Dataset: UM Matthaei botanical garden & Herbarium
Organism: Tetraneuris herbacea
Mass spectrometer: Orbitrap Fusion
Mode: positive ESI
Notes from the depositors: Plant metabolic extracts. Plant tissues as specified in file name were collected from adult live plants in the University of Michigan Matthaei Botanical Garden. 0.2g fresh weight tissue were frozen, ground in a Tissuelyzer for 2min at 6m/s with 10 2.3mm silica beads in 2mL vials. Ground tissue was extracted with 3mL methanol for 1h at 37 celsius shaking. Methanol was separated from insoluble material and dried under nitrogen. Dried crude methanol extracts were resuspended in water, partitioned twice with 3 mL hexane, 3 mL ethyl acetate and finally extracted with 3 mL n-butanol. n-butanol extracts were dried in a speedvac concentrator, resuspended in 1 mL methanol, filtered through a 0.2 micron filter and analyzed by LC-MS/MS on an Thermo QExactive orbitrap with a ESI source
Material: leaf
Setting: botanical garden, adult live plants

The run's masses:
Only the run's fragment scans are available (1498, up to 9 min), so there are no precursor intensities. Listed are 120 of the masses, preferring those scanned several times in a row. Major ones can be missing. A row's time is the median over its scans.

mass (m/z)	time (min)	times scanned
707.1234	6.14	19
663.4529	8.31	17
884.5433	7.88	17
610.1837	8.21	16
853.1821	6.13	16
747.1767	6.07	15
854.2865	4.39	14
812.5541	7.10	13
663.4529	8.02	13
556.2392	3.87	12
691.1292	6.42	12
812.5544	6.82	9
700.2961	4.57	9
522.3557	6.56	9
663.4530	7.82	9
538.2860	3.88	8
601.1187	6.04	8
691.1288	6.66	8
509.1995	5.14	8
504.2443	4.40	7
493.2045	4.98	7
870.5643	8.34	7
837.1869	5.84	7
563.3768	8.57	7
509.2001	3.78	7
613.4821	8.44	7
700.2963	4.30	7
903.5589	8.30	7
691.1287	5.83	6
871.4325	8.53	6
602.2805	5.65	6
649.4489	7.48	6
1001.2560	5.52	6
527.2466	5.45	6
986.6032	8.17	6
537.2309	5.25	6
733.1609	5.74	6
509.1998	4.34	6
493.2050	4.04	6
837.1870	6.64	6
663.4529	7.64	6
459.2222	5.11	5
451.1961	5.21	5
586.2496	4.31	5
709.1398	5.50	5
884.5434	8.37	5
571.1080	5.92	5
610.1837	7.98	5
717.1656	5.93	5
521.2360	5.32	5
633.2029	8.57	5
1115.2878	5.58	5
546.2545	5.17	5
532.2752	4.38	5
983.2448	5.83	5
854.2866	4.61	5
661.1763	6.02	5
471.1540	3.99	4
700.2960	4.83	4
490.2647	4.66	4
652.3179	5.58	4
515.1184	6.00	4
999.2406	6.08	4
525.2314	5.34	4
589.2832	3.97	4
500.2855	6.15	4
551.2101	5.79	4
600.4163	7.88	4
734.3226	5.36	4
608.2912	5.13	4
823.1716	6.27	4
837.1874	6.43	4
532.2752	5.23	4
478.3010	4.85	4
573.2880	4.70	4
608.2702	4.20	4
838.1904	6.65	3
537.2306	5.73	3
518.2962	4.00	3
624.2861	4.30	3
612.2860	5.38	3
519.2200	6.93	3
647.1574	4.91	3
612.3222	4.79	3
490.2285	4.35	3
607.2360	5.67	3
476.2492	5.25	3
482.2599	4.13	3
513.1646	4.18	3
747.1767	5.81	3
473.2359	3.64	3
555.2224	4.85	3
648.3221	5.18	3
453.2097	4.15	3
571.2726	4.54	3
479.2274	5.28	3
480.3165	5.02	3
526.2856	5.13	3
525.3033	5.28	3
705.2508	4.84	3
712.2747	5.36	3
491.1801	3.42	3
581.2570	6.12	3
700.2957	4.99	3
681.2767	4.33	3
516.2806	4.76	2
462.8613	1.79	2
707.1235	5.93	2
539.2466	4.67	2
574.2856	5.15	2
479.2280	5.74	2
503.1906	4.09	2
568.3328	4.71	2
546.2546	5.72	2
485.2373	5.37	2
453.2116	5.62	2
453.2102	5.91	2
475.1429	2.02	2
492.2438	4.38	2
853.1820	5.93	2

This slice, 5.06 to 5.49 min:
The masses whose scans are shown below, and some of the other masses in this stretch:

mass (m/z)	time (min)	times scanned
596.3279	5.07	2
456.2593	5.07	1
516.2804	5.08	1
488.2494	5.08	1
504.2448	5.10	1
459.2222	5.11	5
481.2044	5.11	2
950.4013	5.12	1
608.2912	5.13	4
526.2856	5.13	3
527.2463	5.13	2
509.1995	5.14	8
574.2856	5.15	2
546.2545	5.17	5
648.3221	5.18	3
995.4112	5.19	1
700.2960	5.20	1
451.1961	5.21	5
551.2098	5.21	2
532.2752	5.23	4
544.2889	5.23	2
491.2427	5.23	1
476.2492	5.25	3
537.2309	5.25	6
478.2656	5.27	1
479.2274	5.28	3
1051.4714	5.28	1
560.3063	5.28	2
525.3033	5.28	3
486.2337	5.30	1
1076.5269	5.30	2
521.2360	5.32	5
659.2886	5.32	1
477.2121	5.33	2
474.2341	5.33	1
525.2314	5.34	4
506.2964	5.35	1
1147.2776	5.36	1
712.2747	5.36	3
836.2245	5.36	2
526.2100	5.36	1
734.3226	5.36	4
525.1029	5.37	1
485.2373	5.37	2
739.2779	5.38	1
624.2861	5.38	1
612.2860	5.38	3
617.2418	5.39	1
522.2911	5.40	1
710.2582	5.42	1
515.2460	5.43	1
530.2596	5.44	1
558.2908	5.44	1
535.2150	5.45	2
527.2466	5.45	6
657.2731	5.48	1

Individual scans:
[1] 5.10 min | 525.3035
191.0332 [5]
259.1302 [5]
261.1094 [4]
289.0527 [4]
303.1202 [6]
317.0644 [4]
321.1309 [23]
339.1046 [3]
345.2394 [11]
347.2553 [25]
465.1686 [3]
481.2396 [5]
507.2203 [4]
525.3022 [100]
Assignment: Tentative composition C26H46NaO9+. (p = 0.58).
Structure candidates for C26H46O9 [M+Na]+, most likely first:
  CC(=O)OCC1OC(OCCCCCCCCC=CCCCCCCCC(=O)O)C(O)C(O)C1O 0.14
  not listed 0.86
Assigned peaks:
  525.3022 = C26H46NaO9+ (precursor)
  481.2396 = C23H38NaO9+ (loss of C3H8)
  347.2553 = C20H36NaO3+
  345.2394 = C20H34NaO3+
  339.1046 = C14H20NaO8+
  321.1309 = C15H22NaO6+
  289.0527 = C9H14NaO9+
  261.1094 = C13H18NaO4+
  259.1302 = C14H20NaO3+
  191.0332 = C10H7O4+

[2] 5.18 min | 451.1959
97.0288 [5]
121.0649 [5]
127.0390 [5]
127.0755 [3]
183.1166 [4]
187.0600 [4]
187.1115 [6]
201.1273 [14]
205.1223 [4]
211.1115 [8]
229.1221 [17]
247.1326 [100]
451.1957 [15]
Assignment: The ion is C23H31O9+. (p = 0.98).
Assigned peaks:
  451.1957 = C23H31O9+ (precursor)
  247.1326 = C15H19O3+
  229.1221 = C15H17O2+
  211.1115 = C15H15O+
  205.1223 = C13H17O2+
  201.1273 = C14H17O+
  187.1115 = C13H15O+
  183.1166 = C14H15+
  127.0390 = C6H7O3+
  121.0649 = C8H9O+
  97.0288 = C5H5O2+

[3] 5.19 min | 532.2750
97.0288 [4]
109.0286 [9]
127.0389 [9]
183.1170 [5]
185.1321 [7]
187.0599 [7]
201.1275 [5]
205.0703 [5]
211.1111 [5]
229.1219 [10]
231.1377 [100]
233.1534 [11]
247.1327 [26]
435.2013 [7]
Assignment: Likely formula C25H38O11 ([M+NH4]+, ion C25H42NO11+). (p = 0.98). Class: Prenol lipids.
Assigned peaks:
  435.2013 = C23H31O8+
  247.1327 = C15H19O3+
  233.1534 = C15H21O2+
  231.1377 = C15H19O2+
  229.1219 = C15H17O2+
  211.1111 = C15H15O+
  205.0703 = C8H13O6+
  201.1275 = C14H17O+
  187.0599 = C8H11O5+
  185.1321 = C14H17+
  183.1170 = C14H15+
  127.0389 = C6H7O3+
  109.0286 = C6H5O2+

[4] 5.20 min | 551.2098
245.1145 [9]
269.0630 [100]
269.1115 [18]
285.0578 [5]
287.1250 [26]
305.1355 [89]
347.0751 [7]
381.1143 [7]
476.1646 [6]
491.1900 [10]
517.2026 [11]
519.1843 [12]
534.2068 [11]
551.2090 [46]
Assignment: Likely formula C25H36O12 ([M+Na]+, ion C25H36NaO12+). (p = 0.99).
Assigned peaks:
  551.2090 = C25H36NaO12+ (precursor)
  534.2068 = C25H35NaO11+•
  519.1843 = C24H32NaO11+ (loss of CH4O)
  491.1900 = C23H32NaO10+ (loss of C2H4O2)
  381.1143 = C16H22NaO9+
  347.0751 = C15H16NaO8+
  305.1355 = C15H22NaO5+
  287.1250 = C15H20NaO4+
  285.0578 = C10H14NaO8+
  269.0630 = C10H14NaO7+
  245.1145 = C13H18NaO3+

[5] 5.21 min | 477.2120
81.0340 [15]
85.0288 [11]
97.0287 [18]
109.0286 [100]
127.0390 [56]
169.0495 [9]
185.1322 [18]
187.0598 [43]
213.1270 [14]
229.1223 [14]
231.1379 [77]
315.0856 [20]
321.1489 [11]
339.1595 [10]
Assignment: Likely formula C25H32O9 ([M+H]+, ion C25H33O9+). (p = 0.83). Class: Prenol lipids.
Assigned peaks:
  339.1595 = C21H23O4+
  315.0856 = C17H15O6+
  231.1379 = C15H19O2+
  229.1223 = C15H17O2+
  213.1270 = C15H17O+
  187.0598 = C8H11O5+
  185.1322 = C14H17+
  169.0495 = C8H9O4+
  127.0390 = C6H7O3+
  109.0286 = C6H5O2+
  97.0287 = C5H5O2+
  85.0288 = C4H5O2+
  81.0340 = C5H5O+

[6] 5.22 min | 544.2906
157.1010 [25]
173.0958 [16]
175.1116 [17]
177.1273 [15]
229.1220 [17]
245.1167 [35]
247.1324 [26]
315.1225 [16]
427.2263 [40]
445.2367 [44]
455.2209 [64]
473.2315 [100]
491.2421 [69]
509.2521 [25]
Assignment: Likely formula C30H38O8 ([M+NH4]+, ion C30H42NO8+). (p = 0.99).
Assigned peaks:
  509.2521 = C30H37O7+ (loss of H2O + NH3)
  491.2421 = C30H35O6+ (loss of 2 H2O + NH3)
  473.2315 = C30H33O5+
  455.2209 = C30H31O4+
  445.2367 = C29H33O4+
  427.2263 = C29H31O3+
  315.1225 = C18H19O5+
  247.1324 = C15H19O3+
  245.1167 = C15H17O3+
  229.1220 = C15H17O2+
  177.1273 = C12H17O+
  175.1116 = C12H15O+
  173.0958 = C12H13O+
  157.1010 = C12H13+

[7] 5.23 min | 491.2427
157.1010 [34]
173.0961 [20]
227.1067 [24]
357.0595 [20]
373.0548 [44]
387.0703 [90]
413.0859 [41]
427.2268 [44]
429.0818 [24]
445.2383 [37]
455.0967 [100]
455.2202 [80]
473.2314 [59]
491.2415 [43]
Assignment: Elutes with scan 6, and the two masses fit one molecule, C30H38O8, as [M+NH4]+ there and [M+H-2H2O]+ here. The ion is then C30H35O6+.
Assigned peaks:
  491.2415 = C30H35O6+ (precursor)
  473.2314 = C30H33O5+ (loss of H2O)
  455.2202 = C30H31O4+ (loss of 2 H2O)
  445.2383 = C29H33O4+ (loss of CH2O2)
  427.2268 = C29H31O3+ (loss of CH2O2 + H2O)
  227.1067 = C15H15O2+
  173.0961 = C12H13O+
  157.1010 = C12H13+

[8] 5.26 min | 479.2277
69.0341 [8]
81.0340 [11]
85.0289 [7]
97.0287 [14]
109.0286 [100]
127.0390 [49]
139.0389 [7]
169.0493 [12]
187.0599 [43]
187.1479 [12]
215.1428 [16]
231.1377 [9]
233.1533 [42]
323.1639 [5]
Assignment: Appears at about the same time as scan 3, and the two masses fit one molecule, C25H38O11, as [M+NH4]+ there and [M+H-2H2O]+ here. So this ion is probably C25H35O9+.
Assigned peaks:
  233.1533 = C15H21O2+
  231.1377 = C15H19O2+
  215.1428 = C15H19O+
  187.1479 = C14H19+
  187.0599 = C8H11O5+
  169.0493 = C8H9O4+
  139.0389 = C7H7O3+
  127.0390 = C6H7O3+
  109.0286 = C6H5O2+
  97.0287 = C5H5O2+
  85.0289 = C4H5O2+
  81.0340 = C5H5O+
  69.0341 = C4H5O+

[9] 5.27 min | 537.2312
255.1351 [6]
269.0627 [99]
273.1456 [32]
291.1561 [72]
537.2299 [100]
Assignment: Appears at about the same time as scan 3, and together they fit one molecule, C25H38O11, as [M+NH4]+ there and [M+Na]+ here. So this ion is probably C25H38NaO11+.
Assigned peaks:
  537.2299 = C25H38NaO11+ (precursor)
  291.1561 = C15H24NaO4+
  273.1456 = C15H22NaO3+
  269.0627 = C10H14NaO7+
  255.1351 = C15H20NaO2+

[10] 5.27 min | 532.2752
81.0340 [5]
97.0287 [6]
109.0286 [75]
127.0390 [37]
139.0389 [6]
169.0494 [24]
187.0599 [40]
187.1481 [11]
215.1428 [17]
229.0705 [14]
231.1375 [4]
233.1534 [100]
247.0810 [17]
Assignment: Likely formula C25H38O11 ([M+NH4]+, ion C25H42NO11+). (p = 0.99).
Assigned peaks:
  247.0810 = C10H15O7+
  233.1534 = C15H21O2+
  229.0705 = C10H13O6+
  215.1428 = C15H19O+
  187.1481 = C14H19+
  187.0599 = C8H11O5+
  169.0494 = C8H9O4+
  139.0389 = C7H7O3+
  127.0390 = C6H7O3+
  109.0286 = C6H5O2+
  97.0287 = C5H5O2+
  81.0340 = C5H5O+

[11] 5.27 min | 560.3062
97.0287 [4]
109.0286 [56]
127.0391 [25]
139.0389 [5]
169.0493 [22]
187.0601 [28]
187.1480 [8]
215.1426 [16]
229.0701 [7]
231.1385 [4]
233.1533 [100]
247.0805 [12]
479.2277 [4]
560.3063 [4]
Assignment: Likely formula C27H42O11 ([M+NH4]+, ion C27H46NO11+). (p = 0.99). Class: Prenol lipids.
Assigned peaks:
  560.3063 = C27H46NO11+ (precursor)
  479.2277 = C25H35O9+
  247.0805 = C10H15O7+
  233.1533 = C15H21O2+
  229.0701 = C10H13O6+
  215.1426 = C15H19O+
  187.1480 = C14H19+
  187.0601 = C8H11O5+
  169.0493 = C8H9O4+
  139.0389 = C7H7O3+
  127.0391 = C6H7O3+
  109.0286 = C6H5O2+
  97.0287 = C5H5O2+

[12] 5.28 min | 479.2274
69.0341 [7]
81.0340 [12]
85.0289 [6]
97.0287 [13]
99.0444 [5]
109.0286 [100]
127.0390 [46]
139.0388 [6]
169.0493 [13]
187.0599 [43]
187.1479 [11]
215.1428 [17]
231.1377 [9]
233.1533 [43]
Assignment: Comes out with scan 3, and together they fit one molecule, C25H38O11, as [M+NH4]+ there and [M+H-2H2O]+ here. So this ion is probably C25H35O9+.
Assigned peaks:
  233.1533 = C15H21O2+
  231.1377 = C15H19O2+
  215.1428 = C15H19O+
  187.1479 = C14H19+
  187.0599 = C8H11O5+
  169.0493 = C8H9O4+
  139.0388 = C7H7O3+
  127.0390 = C6H7O3+
  109.0286 = C6H5O2+
  99.0444 = C5H7O2+
  97.0287 = C5H5O2+
  85.0289 = C4H5O2+
  81.0340 = C5H5O+
  69.0341 = C4H5O+

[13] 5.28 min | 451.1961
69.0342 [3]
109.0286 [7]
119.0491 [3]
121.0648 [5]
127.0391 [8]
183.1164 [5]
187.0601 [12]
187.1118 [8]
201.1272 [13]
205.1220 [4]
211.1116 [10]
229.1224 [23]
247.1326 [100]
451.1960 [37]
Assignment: The ion is C23H31O9+. (p = 0.98).
Assigned peaks:
  451.1960 = C23H31O9+ (precursor)
  247.1326 = C15H19O3+
  229.1224 = C15H17O2+
  211.1116 = C15H15O+
  201.1272 = C14H17O+
  187.1118 = C13H15O+
  187.0601 = C8H11O5+
  183.1164 = C14H15+
  127.0391 = C6H7O3+
  121.0648 = C8H9O+
  109.0286 = C6H5O2+

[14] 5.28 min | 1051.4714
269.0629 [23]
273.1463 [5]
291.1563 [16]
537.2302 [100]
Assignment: Comes out with scan 3, and together they fit one molecule, C25H38O11, as [M+NH4]+ there and [2M+Na]+ here. That would make the ion C50H76NaO22+.

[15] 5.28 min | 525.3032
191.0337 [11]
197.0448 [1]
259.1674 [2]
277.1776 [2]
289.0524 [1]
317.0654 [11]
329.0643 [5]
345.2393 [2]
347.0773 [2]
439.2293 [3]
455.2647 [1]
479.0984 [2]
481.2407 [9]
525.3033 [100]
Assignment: Likely formula C26H46O9 ([M+Na]+, ion C26H46NaO9+). (p = 0.92). Class: Prenol lipids.
Assigned peaks:
  525.3033 = C26H46NaO9+ (precursor)
  481.2407 = C23H38NaO9+ (loss of C3H8)
  455.2647 = C24H39O8+
  439.2293 = C21H36NaO8+ (loss of C5H10O)
  345.2393 = C20H34NaO3+
  289.0524 = C9H14NaO9+
  277.1776 = C15H26NaO3+
  259.1674 = C15H24NaO2+
  197.0448 = C9H9O5+
  191.0337 = C10H7O4+

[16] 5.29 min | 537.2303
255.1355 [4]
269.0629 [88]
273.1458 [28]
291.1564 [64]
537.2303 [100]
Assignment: Elutes with scan 3, and the two masses fit one molecule, C25H38O11, as [M+NH4]+ there and [M+Na]+ here. The ion is then C25H38NaO11+.
Assigned peaks:
  537.2303 = C25H38NaO11+ (precursor)
  291.1564 = C15H24NaO4+
  273.1458 = C15H22NaO3+
  269.0629 = C10H14NaO7+
  255.1355 = C15H20NaO2+

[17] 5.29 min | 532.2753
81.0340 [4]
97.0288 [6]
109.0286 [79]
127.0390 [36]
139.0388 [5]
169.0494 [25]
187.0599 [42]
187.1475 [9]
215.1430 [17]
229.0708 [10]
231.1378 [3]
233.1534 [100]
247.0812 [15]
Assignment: Likely formula C25H38O11 ([M+NH4]+, ion C25H42NO11+). (p = 0.99).
Assigned peaks:
  247.0812 = C10H15O7+
  233.1534 = C15H21O2+
  229.0708 = C10H13O6+
  215.1430 = C15H19O+
  187.1475 = C14H19+
  187.0599 = C8H11O5+
  169.0494 = C8H9O4+
  139.0388 = C7H7O3+
  127.0390 = C6H7O3+
  109.0286 = C6H5O2+
  97.0288 = C5H5O2+

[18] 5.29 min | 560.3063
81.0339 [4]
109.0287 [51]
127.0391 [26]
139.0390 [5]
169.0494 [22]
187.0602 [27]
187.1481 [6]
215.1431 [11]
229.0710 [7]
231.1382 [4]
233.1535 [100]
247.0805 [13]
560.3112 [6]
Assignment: Likely formula C27H42O11 ([M+NH4]+, ion C27H46NO11+). (p = 0.99). Class: Prenol lipids.
Assigned peaks:
  560.3112 = C27H46NO11+ (precursor)
  247.0805 = C10H15O7+
  233.1535 = C15H21O2+
  229.0710 = C10H13O6+
  215.1431 = C15H19O+
  187.1481 = C14H19+
  187.0602 = C8H11O5+
  169.0494 = C8H9O4+
  139.0390 = C7H7O3+
  127.0391 = C6H7O3+
  109.0287 = C6H5O2+

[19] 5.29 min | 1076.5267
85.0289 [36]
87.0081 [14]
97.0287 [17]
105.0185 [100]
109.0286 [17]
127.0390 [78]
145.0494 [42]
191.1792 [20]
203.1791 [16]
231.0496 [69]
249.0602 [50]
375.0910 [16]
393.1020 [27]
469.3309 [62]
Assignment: Likely formula C51H78O23 ([M+NH4]+, ion C51H82NO23+). (p = 0.93).
Assigned peaks:
  469.3309 = C30H45O4+
  393.1020 = C15H21O12+
  375.0910 = C15H19O11+
  249.0602 = C9H13O8+
  231.0496 = C9H11O7+
  203.1791 = C15H23+
  191.1792 = C14H23+
  145.0494 = C6H9O4+
  127.0390 = C6H7O3+
  109.0286 = C6H5O2+
  105.0185 = C3H5O4+
  97.0287 = C5H5O2+
  87.0081 = C3H3O3+
  85.0289 = C4H5O2+

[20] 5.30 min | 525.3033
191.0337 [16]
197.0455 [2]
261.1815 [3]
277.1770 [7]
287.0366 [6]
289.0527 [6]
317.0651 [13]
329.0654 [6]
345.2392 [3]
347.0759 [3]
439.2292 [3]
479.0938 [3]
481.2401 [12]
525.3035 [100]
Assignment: Likely formula C26H46O9 ([M+Na]+, ion C26H46NaO9+). (p = 0.91). Class: Prenol lipids.
Assigned peaks:
  525.3035 = C26H46NaO9+ (precursor)
  481.2401 = C23H38NaO9+ (loss of C3H8)
  439.2292 = C21H36NaO8+ (loss of C5H10O)
  345.2392 = C20H34NaO3+
  289.0527 = C9H14NaO9+
  287.0366 = C9H12NaO9+
  277.1770 = C15H26NaO3+
  261.1815 = C15H26NaO2+
  197.0455 = C9H9O5+
  191.0337 = C10H7O4+

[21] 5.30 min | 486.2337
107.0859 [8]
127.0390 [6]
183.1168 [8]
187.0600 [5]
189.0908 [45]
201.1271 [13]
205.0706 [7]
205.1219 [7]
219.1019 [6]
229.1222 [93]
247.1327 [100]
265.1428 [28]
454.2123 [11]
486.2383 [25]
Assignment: Likely formula C23H32O10 ([M+NH4]+, ion C23H36NO10+). (p = 0.99).
Assigned peaks:
  486.2383 = C23H36NO10+ (precursor)
  265.1428 = C15H21O4+
  247.1327 = C15H19O3+
  229.1222 = C15H17O2+
  219.1019 = C13H15O3+
  205.1219 = C13H17O2+
  205.0706 = C8H13O6+
  201.1271 = C14H17O+
  189.0908 = C12H13O2+
  187.0600 = C8H11O5+
  183.1168 = C14H15+
  127.0390 = C6H7O3+
  107.0859 = C8H11+

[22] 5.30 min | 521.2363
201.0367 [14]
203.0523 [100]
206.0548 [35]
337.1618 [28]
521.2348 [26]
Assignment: Likely formula C25H38O10 ([M+Na]+, ion C25H38NaO10+). (p = 0.97).
Assigned peaks:
  521.2348 = C25H38NaO10+ (precursor)
  337.1618 = C16H26NaO6+
  206.0548 = C9H11NaO4+•
  203.0523 = C6H12NaO6+
  201.0367 = C6H10NaO6+

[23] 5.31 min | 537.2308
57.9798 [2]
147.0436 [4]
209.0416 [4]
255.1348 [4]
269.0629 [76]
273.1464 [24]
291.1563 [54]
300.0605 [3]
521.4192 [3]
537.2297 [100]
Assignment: Appears at about the same time as scan 3, and the two masses fit one molecule, C25H38O11, as [M+NH4]+ there and [M+Na]+ here. The ion is then C25H38NaO11+.
Assigned peaks:
  537.2297 = C25H38NaO11+ (precursor)
  291.1563 = C15H24NaO4+
  273.1464 = C15H22NaO3+
  269.0629 = C10H14NaO7+
  255.1348 = C15H20NaO2+
  209.0416 = C8H10NaO5+
  147.0436 = C9H7O2+

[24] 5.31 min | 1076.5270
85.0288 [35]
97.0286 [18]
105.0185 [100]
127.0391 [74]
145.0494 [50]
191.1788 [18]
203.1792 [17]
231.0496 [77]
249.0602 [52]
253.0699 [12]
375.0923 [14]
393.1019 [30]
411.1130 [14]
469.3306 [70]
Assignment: Likely formula C51H78O23 ([M+NH4]+, ion C51H82NO23+). (p = 0.93).
Assigned peaks:
  469.3306 = C30H45O4+
  411.1130 = C15H23O13+
  393.1019 = C15H21O12+
  375.0923 = C15H19O11+
  253.0699 = C12H13O6+
  249.0602 = C9H13O8+
  231.0496 = C9H11O7+
  203.1792 = C15H23+
  191.1788 = C14H23+
  145.0494 = C6H9O4+
  127.0391 = C6H7O3+
  105.0185 = C3H5O4+
  97.0286 = C5H5O2+
  85.0288 = C4H5O2+

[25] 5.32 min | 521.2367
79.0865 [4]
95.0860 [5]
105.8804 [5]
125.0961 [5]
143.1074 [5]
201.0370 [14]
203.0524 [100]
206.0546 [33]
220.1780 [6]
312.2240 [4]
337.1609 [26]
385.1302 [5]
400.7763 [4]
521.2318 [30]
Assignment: Likely formula C25H38O10 ([M+Na]+, ion C25H38NaO10+). (p = 0.95).
Assigned peaks:
  521.2318 = C25H38NaO10+ (precursor)
  337.1609 = C16H26NaO6+
  206.0546 = C9H11NaO4+•
  203.0524 = C6H12NaO6+
  201.0370 = C6H10NaO6+
  143.1074 = C8H15O2+
  125.0961 = C8H13O+
  95.0860 = C7H11+

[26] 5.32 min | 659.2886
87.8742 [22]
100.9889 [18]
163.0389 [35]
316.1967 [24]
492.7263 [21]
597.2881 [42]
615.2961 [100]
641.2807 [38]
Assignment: Precursor loses H2O to 641.2807. Tentative formulas, best first: C24H52O18P+, score 0.49.

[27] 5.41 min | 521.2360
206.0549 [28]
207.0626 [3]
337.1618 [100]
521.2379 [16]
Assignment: Likely formula C25H38O10 ([M+Na]+, ion C25H38NaO10+). (p = 0.98). Class: Prenol lipids.
Assigned peaks:
  521.2379 = C25H38NaO10+ (precursor)
  337.1618 = C16H26NaO6+
  206.0549 = C9H11NaO4+•

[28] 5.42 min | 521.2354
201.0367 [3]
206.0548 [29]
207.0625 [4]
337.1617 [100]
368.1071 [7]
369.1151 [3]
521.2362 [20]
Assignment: Likely formula C25H38O10 ([M+Na]+, ion C25H38NaO10+). (p = 0.98). Class: Prenol lipids.
Assigned peaks:
  521.2362 = C25H38NaO10+ (precursor)
  337.1617 = C16H26NaO6+
  206.0548 = C9H11NaO4+•

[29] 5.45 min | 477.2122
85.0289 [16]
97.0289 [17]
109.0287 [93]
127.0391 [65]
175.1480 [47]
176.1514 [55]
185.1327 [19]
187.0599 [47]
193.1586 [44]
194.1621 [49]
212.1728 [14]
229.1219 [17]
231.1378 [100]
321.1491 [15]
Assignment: Likely formula C25H32O9 ([M+H]+, ion C25H33O9+). (p = 0.80). Class: Prenol lipids.
Assigned peaks:
  231.1378 = C15H19O2+
  229.1219 = C15H17O2+
  193.1586 = C13H21O+
  187.0599 = C8H11O5+
  185.1327 = C14H17+
  175.1480 = C13H19+
  127.0391 = C6H7O3+
  109.0287 = C6H5O2+
  97.0289 = C5H5O2+
  85.0289 = C4H5O2+

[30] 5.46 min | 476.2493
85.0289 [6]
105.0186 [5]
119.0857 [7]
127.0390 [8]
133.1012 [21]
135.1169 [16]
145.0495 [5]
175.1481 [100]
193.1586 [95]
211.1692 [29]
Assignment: Likely formula C22H34O10 ([M+NH4]+, ion C22H38NO10+). (p = 0.93).
Structure candidates for C22H34O10 [M+NH4]+, most likely first:
  CC1=CC(=O)CC(C)(C)C1CCC(C)OC1OC(COC(=O)CC(=O)O)C(O)C(O)C1O 0.38
  CC(=O)CCC1=C(C)CC(OC2OC(COC(=O)CC(=O)O)C(O)C(O)C2O)CC1(C)C (in silico) 0.04
  not listed 0.58
Assigned peaks:
  211.1692 = C13H23O2+
  193.1586 = C13H21O+
  175.1481 = C13H19+
  145.0495 = C6H9O4+
  135.1169 = C10H15+
  133.1012 = C10H13+
  127.0390 = C6H7O3+
  119.0857 = C9H11+
  105.0186 = C3H5O4+
  85.0289 = C4H5O2+

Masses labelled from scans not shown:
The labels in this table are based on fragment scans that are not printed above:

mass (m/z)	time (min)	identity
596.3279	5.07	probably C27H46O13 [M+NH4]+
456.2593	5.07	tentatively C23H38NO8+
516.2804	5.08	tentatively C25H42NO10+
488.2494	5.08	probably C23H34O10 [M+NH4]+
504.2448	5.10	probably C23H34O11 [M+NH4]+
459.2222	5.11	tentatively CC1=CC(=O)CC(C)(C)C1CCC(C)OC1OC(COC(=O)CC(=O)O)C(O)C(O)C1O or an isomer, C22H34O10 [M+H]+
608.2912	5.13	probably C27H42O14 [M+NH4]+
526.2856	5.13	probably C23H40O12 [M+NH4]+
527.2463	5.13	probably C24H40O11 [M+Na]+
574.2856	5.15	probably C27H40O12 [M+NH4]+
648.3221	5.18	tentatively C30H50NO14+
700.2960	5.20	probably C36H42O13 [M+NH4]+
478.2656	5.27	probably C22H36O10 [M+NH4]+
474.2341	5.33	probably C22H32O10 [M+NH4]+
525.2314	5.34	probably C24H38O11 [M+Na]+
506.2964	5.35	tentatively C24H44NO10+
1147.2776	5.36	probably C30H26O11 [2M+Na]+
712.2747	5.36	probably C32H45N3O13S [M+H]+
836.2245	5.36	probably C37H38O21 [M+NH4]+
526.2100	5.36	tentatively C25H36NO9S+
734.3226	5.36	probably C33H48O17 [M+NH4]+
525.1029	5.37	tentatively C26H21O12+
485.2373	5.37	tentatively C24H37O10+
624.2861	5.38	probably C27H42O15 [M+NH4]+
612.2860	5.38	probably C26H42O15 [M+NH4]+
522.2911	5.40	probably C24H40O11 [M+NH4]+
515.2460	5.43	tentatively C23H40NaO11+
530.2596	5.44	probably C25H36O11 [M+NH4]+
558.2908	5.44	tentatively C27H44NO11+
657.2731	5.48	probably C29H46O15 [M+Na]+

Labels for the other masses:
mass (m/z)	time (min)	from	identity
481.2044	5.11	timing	probably [M+Na]+ of the molecule that gives 459.2222 (C22H34O10)
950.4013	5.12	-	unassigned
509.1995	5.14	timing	probably [M+Na]+ of the molecule that gives 504.2448 (C23H34O11)
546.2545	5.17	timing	probably [M+NH4]+ of the molecule that gives 551.2098 (C25H36O12)
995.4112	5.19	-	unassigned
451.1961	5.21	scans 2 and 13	C23H31O9+
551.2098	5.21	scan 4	probably C25H36O12 [M+Na]+
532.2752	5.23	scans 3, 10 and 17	probably C25H38O11 [M+NH4]+
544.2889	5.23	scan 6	probably C30H38O8 [M+NH4]+
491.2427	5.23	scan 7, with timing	probably [M+H-2H2O]+ of the molecule that gives 544.2889 (C30H38O8)
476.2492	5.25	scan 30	probably C22H34O10 [M+NH4]+
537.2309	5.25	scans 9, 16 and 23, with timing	probably [M+Na]+ of the molecule that gives 532.2752 (C25H38O11)
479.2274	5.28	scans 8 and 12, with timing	probably [M+H-2H2O]+ of the molecule that gives 532.2752 (C25H38O11)
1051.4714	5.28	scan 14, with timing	probably [2M+Na]+ of the molecule that gives 532.2752 (C25H38O11)
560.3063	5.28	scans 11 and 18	probably C27H42O11 [M+NH4]+
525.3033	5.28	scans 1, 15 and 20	probably C26H46O9 [M+Na]+
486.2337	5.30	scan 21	probably C23H32O10 [M+NH4]+
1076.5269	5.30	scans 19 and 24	probably C51H78O23 [M+NH4]+
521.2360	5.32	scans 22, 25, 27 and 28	probably C25H38O10 [M+Na]+
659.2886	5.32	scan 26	unassigned
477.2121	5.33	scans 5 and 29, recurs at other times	probably C25H32O9 [M+H]+ (perhaps background, or a peak's tail)
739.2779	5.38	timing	probably [M+Na]+ of the molecule that gives 734.3226 (C33H48O17)
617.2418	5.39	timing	probably [M+Na]+ of the molecule that gives 612.2860 (C26H42O15)
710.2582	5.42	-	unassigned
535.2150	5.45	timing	probably [M+Na]+ of the molecule that gives 530.2596 (C25H36O11)
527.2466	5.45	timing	probably [M+Na]+ of the molecule that gives 522.2911 (C24H40O11)

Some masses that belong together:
- At 5.10 min, 2 masses probably come from one molecule, C23H34O11: 504.2448 [M+NH4]+ and 509.1995 [M+Na]+.
- At 5.11 min, 2 masses probably come from one molecule, tentatively CC1=CC(=O)CC(C)(C)C1CCC(C)OC1OC(COC(=O)CC(=O)O)C(O)C(O)C1O or an isomer (C22H34O10): 459.2222 [M+H]+ and 481.2044 [M+Na]+.
- At 5.21 min, 2 masses probably come from one molecule, C25H36O12: 551.2098 [M+Na]+ and 546.2545 [M+NH4]+.
- At 5.23 min, 4 masses probably come from one molecule, C25H38O11: 532.2752 [M+NH4]+, 537.2309 [M+Na]+, 479.2274 [M+H-2H2O]+ and 1051.4714 [2M+Na]+.
- At 5.23 min, 2 masses probably come from one molecule, C30H38O8: 544.2889 [M+NH4]+ and 491.2427 [M+H-2H2O]+.
- At 5.36 min, 2 masses probably come from one molecule, C33H48O17: 734.3226 [M+NH4]+ and 739.2779 [M+Na]+.
- At 5.38 min, 2 masses probably come from one molecule, C26H42O15: 612.2860 [M+NH4]+ and 617.2418 [M+Na]+.
- At 5.40 min, 2 masses probably come from one molecule, C24H40O11: 522.2911 [M+NH4]+ and 527.2466 [M+Na]+.
- At 5.44 min, 2 masses probably come from one molecule, C25H36O11: 530.2596 [M+NH4]+ and 535.2150 [M+Na]+.